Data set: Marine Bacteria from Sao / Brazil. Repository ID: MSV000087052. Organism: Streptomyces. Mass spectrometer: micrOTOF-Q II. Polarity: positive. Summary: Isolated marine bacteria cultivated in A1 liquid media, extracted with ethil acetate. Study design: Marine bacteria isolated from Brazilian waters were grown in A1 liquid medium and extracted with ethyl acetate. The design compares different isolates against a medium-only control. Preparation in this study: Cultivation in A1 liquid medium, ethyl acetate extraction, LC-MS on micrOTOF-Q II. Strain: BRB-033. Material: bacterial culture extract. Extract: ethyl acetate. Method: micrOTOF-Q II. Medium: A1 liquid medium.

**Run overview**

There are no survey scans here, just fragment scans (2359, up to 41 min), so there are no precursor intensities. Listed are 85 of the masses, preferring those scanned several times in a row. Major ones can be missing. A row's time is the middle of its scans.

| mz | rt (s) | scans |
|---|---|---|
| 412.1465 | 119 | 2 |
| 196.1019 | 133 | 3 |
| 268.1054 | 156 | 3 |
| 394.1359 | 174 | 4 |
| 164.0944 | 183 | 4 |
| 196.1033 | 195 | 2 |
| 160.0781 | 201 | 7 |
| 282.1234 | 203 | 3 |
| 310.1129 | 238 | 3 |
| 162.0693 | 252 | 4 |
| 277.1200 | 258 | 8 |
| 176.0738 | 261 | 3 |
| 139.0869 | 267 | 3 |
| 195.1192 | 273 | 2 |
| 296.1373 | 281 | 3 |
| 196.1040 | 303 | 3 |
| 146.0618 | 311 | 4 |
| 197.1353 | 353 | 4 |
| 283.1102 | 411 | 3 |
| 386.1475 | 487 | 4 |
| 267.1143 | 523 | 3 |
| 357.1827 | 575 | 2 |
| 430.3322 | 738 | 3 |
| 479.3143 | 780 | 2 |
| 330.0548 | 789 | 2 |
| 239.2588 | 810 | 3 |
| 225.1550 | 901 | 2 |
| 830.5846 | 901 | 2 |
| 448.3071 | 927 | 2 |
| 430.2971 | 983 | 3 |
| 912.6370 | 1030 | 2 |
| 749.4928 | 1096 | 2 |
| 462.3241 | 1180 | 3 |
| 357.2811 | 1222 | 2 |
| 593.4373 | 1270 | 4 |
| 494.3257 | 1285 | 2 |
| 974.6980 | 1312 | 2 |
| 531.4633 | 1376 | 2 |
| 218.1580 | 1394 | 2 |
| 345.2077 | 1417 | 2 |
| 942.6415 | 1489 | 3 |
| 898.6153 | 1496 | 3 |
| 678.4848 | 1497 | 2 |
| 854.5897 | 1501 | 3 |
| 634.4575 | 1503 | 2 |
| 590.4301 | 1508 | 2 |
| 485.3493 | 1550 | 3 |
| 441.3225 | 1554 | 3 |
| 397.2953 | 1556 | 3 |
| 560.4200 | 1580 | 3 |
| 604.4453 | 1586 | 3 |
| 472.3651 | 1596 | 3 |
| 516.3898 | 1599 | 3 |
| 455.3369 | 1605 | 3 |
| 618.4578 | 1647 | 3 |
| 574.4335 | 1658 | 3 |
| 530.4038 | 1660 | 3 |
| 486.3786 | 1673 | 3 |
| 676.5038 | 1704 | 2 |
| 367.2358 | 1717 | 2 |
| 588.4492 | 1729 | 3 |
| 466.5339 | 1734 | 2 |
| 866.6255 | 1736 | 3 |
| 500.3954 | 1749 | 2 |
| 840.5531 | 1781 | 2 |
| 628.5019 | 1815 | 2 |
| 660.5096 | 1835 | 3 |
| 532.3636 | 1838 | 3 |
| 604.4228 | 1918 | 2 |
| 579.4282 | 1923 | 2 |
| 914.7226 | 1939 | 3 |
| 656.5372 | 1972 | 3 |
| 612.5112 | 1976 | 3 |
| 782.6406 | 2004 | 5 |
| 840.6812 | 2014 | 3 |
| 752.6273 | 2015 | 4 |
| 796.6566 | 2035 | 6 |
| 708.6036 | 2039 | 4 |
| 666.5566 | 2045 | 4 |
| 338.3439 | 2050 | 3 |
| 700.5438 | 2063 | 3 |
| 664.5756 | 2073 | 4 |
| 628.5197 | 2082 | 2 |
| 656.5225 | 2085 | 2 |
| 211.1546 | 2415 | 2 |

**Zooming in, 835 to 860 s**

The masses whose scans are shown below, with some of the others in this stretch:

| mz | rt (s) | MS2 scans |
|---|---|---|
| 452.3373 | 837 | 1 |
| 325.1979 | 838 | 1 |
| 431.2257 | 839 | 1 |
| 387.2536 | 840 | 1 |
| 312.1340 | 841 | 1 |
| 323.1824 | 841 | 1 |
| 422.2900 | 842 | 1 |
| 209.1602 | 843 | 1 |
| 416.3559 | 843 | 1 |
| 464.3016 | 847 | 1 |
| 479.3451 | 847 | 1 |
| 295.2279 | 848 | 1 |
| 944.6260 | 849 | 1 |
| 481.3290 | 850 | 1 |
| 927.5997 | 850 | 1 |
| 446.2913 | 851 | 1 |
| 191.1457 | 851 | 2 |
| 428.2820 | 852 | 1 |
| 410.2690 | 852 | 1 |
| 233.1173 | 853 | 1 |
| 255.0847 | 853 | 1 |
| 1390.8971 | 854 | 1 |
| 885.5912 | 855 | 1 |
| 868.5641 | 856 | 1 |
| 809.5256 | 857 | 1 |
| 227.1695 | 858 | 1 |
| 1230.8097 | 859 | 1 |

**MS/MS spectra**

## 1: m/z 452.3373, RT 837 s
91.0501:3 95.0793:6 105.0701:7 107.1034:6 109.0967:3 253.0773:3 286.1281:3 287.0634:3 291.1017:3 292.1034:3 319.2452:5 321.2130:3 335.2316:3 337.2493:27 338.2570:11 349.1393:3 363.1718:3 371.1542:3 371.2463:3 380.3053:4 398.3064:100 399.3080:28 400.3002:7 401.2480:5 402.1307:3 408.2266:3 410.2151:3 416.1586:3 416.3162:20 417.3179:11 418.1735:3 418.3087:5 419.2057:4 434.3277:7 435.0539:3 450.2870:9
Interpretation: Likely formula C26H45NO5 ([M+H]+, ion C26H46NO5+).
Fragment ions: 105.0701: C8H9+; 319.2452: C17H35O5+; 337.2493: C24H33O+; 398.3064: C26H40NO2+ (3 H2O lost); 400.3002: C22H42NO5+ (C4H4 lost); 416.3162: C26H42NO3+ (2 H2O lost); 434.3277: C26H44NO4+ (H2O lost)

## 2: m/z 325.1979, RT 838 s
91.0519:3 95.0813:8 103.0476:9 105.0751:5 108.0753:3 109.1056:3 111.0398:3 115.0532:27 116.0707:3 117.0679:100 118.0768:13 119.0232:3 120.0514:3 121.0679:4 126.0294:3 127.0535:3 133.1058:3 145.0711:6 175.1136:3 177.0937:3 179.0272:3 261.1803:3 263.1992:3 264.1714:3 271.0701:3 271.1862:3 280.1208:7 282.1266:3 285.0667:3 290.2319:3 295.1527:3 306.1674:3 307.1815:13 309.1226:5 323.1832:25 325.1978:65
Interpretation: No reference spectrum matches. No formula scored well.

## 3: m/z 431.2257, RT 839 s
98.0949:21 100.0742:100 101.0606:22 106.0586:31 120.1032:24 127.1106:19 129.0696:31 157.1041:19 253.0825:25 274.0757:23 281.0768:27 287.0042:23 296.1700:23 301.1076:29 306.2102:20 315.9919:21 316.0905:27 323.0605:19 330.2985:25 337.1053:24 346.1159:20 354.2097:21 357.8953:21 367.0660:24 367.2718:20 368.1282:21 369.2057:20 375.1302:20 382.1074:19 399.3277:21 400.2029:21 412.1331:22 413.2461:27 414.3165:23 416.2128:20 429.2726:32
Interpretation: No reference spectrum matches. No formula scored well. By mass alone: 129.0696 C10H9+, 98.0949 C6H12N+.

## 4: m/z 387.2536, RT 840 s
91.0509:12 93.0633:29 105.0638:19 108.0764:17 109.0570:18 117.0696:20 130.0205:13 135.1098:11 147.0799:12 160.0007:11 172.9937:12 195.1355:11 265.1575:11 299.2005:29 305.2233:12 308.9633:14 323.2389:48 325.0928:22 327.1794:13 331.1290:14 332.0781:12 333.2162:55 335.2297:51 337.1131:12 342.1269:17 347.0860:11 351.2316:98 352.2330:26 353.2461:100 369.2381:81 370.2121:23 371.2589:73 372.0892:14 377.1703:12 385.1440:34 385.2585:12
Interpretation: Likely formula C24H34O4 ([M+H]+, ion C24H35O4+).

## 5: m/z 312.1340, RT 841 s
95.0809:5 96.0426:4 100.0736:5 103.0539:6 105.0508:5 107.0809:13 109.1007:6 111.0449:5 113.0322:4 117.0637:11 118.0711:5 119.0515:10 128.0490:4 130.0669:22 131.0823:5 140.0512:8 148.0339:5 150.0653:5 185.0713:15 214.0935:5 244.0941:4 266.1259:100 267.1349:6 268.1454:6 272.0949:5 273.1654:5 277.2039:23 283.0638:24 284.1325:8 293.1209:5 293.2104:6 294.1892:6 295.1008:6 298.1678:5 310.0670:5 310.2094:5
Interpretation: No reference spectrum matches. No formula scored well. Precursor loses CH2O2 to 266.1259. By mass alone: 117.0637 C4H9N2O2+.

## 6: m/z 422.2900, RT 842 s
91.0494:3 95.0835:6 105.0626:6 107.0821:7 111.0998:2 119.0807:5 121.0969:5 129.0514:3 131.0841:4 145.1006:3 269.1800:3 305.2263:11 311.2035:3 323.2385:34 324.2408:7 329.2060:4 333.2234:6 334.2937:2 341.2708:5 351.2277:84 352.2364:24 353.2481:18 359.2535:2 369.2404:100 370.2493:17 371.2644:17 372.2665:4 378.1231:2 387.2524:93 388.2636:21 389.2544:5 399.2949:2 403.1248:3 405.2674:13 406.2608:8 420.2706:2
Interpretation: Tentatively 3a-7,12-diketo-cholanic-acid, CC(CCC(=O)O)C1CCC2C3C(=O)CC4CC(O)CCC4(C)C3CC(=O)C12C or a related isomer (C24H36O5, [M+NH4]+). Class: Steroids and steroid derivatives.
Fragment ions: 95.0835: C7H11+; 305.2263: C23H29+; 323.2385: C23H31O+; 333.2234: C24H29O+; 351.2277: C24H31O2+; 369.2404: C24H33O3+ (2 H2O + NH3 lost); 387.2524: C24H35O4+ (H2O + NH3 lost); 406.2608: C23H36NO5+ (CH4 lost)
Structure candidates for C24H36O5 [M+NH4]+, most likely first: 3a-7,12-diketo-cholanic-acid, CC(CCC(=O)O)C1CCC2C3C(=O)CC4CC(O)CCC4(C)C3CC(=O)C12C (0.32); 3alpha-Hydroxy-1,7-dioxo-5beta-cholan-24-oic Acid, CC(CCC(=O)O)C1CCC2C3C(=O)CC4CC(O)CC(=O)C4(C)C3CCC12C (0.05); CC(CCC(=O)O)C1CCC2C3CC(=O)C4CC(=O)CCC4(C)C3CC(O)C12C (0.03); other (0.60)

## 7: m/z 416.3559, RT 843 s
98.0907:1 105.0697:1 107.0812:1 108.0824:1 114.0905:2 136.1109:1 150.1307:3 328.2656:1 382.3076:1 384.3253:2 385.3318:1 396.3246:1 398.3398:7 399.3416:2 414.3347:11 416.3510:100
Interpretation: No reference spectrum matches. Ranked ion formulas (unconfirmed): C27H46NO2+, score 0.42. Precursor loses H2O to 398.3398, CH4O to 384.3253. By mass alone: 105.0697 C8H9+.

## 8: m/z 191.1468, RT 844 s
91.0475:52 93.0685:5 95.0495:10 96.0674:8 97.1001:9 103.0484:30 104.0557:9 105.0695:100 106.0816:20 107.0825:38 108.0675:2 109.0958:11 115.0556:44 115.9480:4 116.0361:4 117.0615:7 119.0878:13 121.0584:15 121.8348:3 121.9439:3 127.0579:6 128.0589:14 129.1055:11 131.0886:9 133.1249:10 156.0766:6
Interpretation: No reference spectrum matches. No formula scored well. By mass alone: 103.0484 C3H7N2O2+.

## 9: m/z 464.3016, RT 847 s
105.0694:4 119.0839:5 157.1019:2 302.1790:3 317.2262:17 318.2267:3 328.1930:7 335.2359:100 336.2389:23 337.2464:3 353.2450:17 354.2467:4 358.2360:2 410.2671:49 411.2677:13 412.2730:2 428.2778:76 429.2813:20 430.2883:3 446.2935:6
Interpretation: Ion formula C26H42NO6+; adduct and structure open.
Fragment ions: 105.0694: C8H9+; 119.0839: C9H11+; 317.2262: C24H29+; 335.2359: C24H31O+; 353.2450: C24H33O2+; 410.2671: C26H36NO3+ (3 H2O lost); 428.2778: C26H38NO4+ (2 H2O lost)

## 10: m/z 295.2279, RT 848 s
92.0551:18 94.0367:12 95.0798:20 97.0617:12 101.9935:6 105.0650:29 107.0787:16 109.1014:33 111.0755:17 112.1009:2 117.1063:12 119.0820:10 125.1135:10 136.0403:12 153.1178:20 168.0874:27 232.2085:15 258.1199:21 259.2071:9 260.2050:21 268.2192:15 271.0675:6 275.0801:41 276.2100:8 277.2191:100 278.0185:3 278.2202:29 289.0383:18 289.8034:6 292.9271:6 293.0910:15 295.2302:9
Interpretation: Ion formula probably C18H31O3+. Some main peaks are unassigned, so the spectrum may be mixed.

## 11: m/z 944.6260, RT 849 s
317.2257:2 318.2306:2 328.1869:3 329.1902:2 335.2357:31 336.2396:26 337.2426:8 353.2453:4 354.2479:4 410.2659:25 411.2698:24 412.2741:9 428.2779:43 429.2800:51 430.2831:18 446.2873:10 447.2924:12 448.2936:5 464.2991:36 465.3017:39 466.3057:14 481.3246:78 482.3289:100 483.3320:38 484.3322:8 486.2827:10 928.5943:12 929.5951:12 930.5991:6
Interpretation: Likely formula C26H41NO6 ([2M+NH4]+, ion C52H86N3O12+). Another ion of the same compound would help confirm this.
Fragment ions: 335.2357: C24H31O+; 447.2924: C23H43O8+

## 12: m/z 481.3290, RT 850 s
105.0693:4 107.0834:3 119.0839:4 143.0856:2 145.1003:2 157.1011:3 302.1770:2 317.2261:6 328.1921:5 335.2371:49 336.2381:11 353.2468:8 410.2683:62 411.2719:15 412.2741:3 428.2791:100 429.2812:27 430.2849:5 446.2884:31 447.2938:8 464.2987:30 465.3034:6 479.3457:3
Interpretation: Comes out with scan 11, and the two masses fit one molecule, C26H41NO6, as [2M+NH4]+ there and [M+NH4]+ here. So this ion is probably C26H45N2O6+.
Fragment ions: 119.0839: C9H11+; 317.2261: C24H29+; 335.2371: C24H31O+; 353.2468: C24H33O2+; 410.2683: C26H36NO3+; 428.2791: C26H38NO4+ (2 H2O + NH3 lost); 446.2884: C26H40NO5+ (H2O + NH3 lost); 464.2987: C26H42NO6+ (NH3 lost)
Structure candidates for C26H41NO6 [M+NH4]+, most likely first: 7-oxo-glycodeoxycholate, CC(CCC(=O)NCC(=O)O)C1CCC2C3C(=O)CC4CC(O)CCC4(C)C3CC(O)C12C (0.13); other (0.87)

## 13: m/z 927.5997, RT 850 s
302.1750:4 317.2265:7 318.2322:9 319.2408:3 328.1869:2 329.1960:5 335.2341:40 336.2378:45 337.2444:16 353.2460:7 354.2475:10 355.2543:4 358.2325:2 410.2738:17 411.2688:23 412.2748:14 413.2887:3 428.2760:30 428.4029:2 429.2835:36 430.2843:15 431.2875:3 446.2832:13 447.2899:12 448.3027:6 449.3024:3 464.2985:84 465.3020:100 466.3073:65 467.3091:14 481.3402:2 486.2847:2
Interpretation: Elutes with scan 11, and together they fit one molecule, C26H41NO6, as [2M+NH4]+ there and [2M+H]+ here. The ion is then C52H83N2O12+.
Fragment ions: 317.2265: C24H29+; 336.2378: C16H34NO6+; 353.2460: C24H33O2+; 354.2475: C16H36NO7+; 410.2738: C19H40NO8+; 428.2760: C26H38NO4+; 464.2985: C26H42NO6+; 466.3073: C33H40NO+

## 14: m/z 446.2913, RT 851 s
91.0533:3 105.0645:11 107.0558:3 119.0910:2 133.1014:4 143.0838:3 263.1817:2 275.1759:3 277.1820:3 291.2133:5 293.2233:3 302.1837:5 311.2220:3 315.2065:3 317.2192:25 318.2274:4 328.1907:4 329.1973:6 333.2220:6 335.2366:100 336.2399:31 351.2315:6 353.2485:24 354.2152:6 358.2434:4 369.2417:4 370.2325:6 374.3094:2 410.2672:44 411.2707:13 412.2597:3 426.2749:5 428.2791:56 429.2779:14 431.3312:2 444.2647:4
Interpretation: Appears at about the same time as scan 11, and the two masses fit one molecule, C26H41NO6, as [2M+NH4]+ there and [M+H-H2O]+ here. So this ion is probably C26H40NO5+.
Fragment ions: 291.2133: C15H31O5+; 333.2220: C24H29O+; 335.2366: C24H31O+; 351.2315: C24H31O2+; 353.2485: C24H33O2+ (C2H7NO3 lost); 369.2417: C24H33O3+ (C2H7NO2 lost); 370.2325: C23H32NO3+ (C3H8O2 lost); 410.2672: C26H36NO3+ (2 H2O lost); 428.2791: C26H38NO4+ (H2O lost)

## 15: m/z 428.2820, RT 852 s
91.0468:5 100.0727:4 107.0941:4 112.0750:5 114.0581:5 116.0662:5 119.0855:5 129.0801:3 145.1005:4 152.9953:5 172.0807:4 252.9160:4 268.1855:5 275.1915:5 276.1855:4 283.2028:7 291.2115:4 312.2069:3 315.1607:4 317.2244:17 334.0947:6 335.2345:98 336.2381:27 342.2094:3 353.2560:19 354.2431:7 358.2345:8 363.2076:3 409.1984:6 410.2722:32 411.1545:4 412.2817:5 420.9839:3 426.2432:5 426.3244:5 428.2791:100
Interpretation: Elutes with scan 11, and together they fit one molecule, C26H41NO6, as [2M+NH4]+ there and [M+H-2H2O]+ here. That would make the ion C26H38NO4+.
Fragment ions: 112.0750: C6H10NO+; 119.0855: C9H11+; 283.2028: C20H27O+; 291.2115: C22H27+; 317.2244: C24H29+; 335.2345: C24H31O+ (C2H7NO3 lost); 354.2431: C23H32NO2+ (C3H6O2 lost); 358.2345: C22H32NO3+ (C4H6O lost); 428.2791: precursor

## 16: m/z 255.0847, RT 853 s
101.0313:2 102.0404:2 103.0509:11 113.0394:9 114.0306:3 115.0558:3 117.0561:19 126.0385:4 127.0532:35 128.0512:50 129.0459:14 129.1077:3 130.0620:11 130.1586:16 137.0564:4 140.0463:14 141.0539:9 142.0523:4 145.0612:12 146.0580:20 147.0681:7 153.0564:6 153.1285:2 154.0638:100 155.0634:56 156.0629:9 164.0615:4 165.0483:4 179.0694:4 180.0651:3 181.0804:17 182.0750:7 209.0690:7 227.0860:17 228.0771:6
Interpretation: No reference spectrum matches. No formula scored well. Precursor loses CO to 227.0860, C2H2O3 to 181.0804.

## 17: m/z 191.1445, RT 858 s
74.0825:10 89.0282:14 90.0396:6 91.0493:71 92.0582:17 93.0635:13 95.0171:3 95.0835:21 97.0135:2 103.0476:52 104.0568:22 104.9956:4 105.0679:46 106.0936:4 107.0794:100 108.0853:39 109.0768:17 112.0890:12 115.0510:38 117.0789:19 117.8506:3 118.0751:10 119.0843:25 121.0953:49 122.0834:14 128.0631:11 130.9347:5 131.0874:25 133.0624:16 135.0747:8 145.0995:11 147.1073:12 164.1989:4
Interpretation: Ion formula probably C13H19O+. The call may need more than this one scan. Some main peaks are unassigned, so the spectrum may be mixed.

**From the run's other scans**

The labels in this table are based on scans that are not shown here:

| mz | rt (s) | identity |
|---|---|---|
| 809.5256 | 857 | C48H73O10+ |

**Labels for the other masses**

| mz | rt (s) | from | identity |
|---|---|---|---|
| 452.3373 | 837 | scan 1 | probably C26H45NO5 [M+H]+ |
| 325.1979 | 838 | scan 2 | unlabelled |
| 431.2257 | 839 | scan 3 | unlabelled |
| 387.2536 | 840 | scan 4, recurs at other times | probably C24H34O4 [M+H]+ (perhaps background, or a peak's tail) |
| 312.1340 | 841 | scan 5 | unlabelled |
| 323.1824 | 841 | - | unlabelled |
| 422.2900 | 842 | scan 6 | tentatively 3a-7,12-diketo-cholanic-acid or an isomer, C24H36O5 [M+NH4]+ |
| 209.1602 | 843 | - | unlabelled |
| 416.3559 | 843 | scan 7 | unlabelled |
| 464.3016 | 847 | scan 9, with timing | probably [M+H]+ of the molecule that gives 481.3290 (C26H41NO6) |
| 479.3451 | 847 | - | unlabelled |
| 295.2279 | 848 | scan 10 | tentatively C18H31O3+ (the spectrum may be mixed) |
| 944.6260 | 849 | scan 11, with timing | probably [2M+NH4]+ of the molecule that gives 481.3290 (C26H41NO6) |
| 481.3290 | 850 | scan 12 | probably C26H41NO6 [M+NH4]+ |
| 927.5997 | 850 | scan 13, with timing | probably [2M+H]+ of the molecule that gives 481.3290 (C26H41NO6) |
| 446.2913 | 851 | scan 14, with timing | probably [M+H-H2O]+ of the molecule that gives 481.3290 (C26H41NO6) |
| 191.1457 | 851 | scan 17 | tentatively C13H19O+ (the spectrum may be mixed) |
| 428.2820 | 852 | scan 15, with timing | probably [M+H-2H2O]+ of the molecule that gives 481.3290 (C26H41NO6) |
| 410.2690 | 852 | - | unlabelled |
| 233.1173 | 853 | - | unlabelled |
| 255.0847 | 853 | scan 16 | unlabelled |
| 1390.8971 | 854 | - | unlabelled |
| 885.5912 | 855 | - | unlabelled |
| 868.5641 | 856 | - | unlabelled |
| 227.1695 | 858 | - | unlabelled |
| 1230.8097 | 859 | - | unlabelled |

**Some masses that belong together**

- At 850 s, 6 masses probably come from one molecule, C26H41NO6: 481.3290 [M+NH4]+, 464.3016 [M+H]+, 446.2913 [M+H-H2O]+, 428.2820 [M+H-2H2O]+, 927.5997 [2M+H]+ and 944.6260 [2M+NH4]+.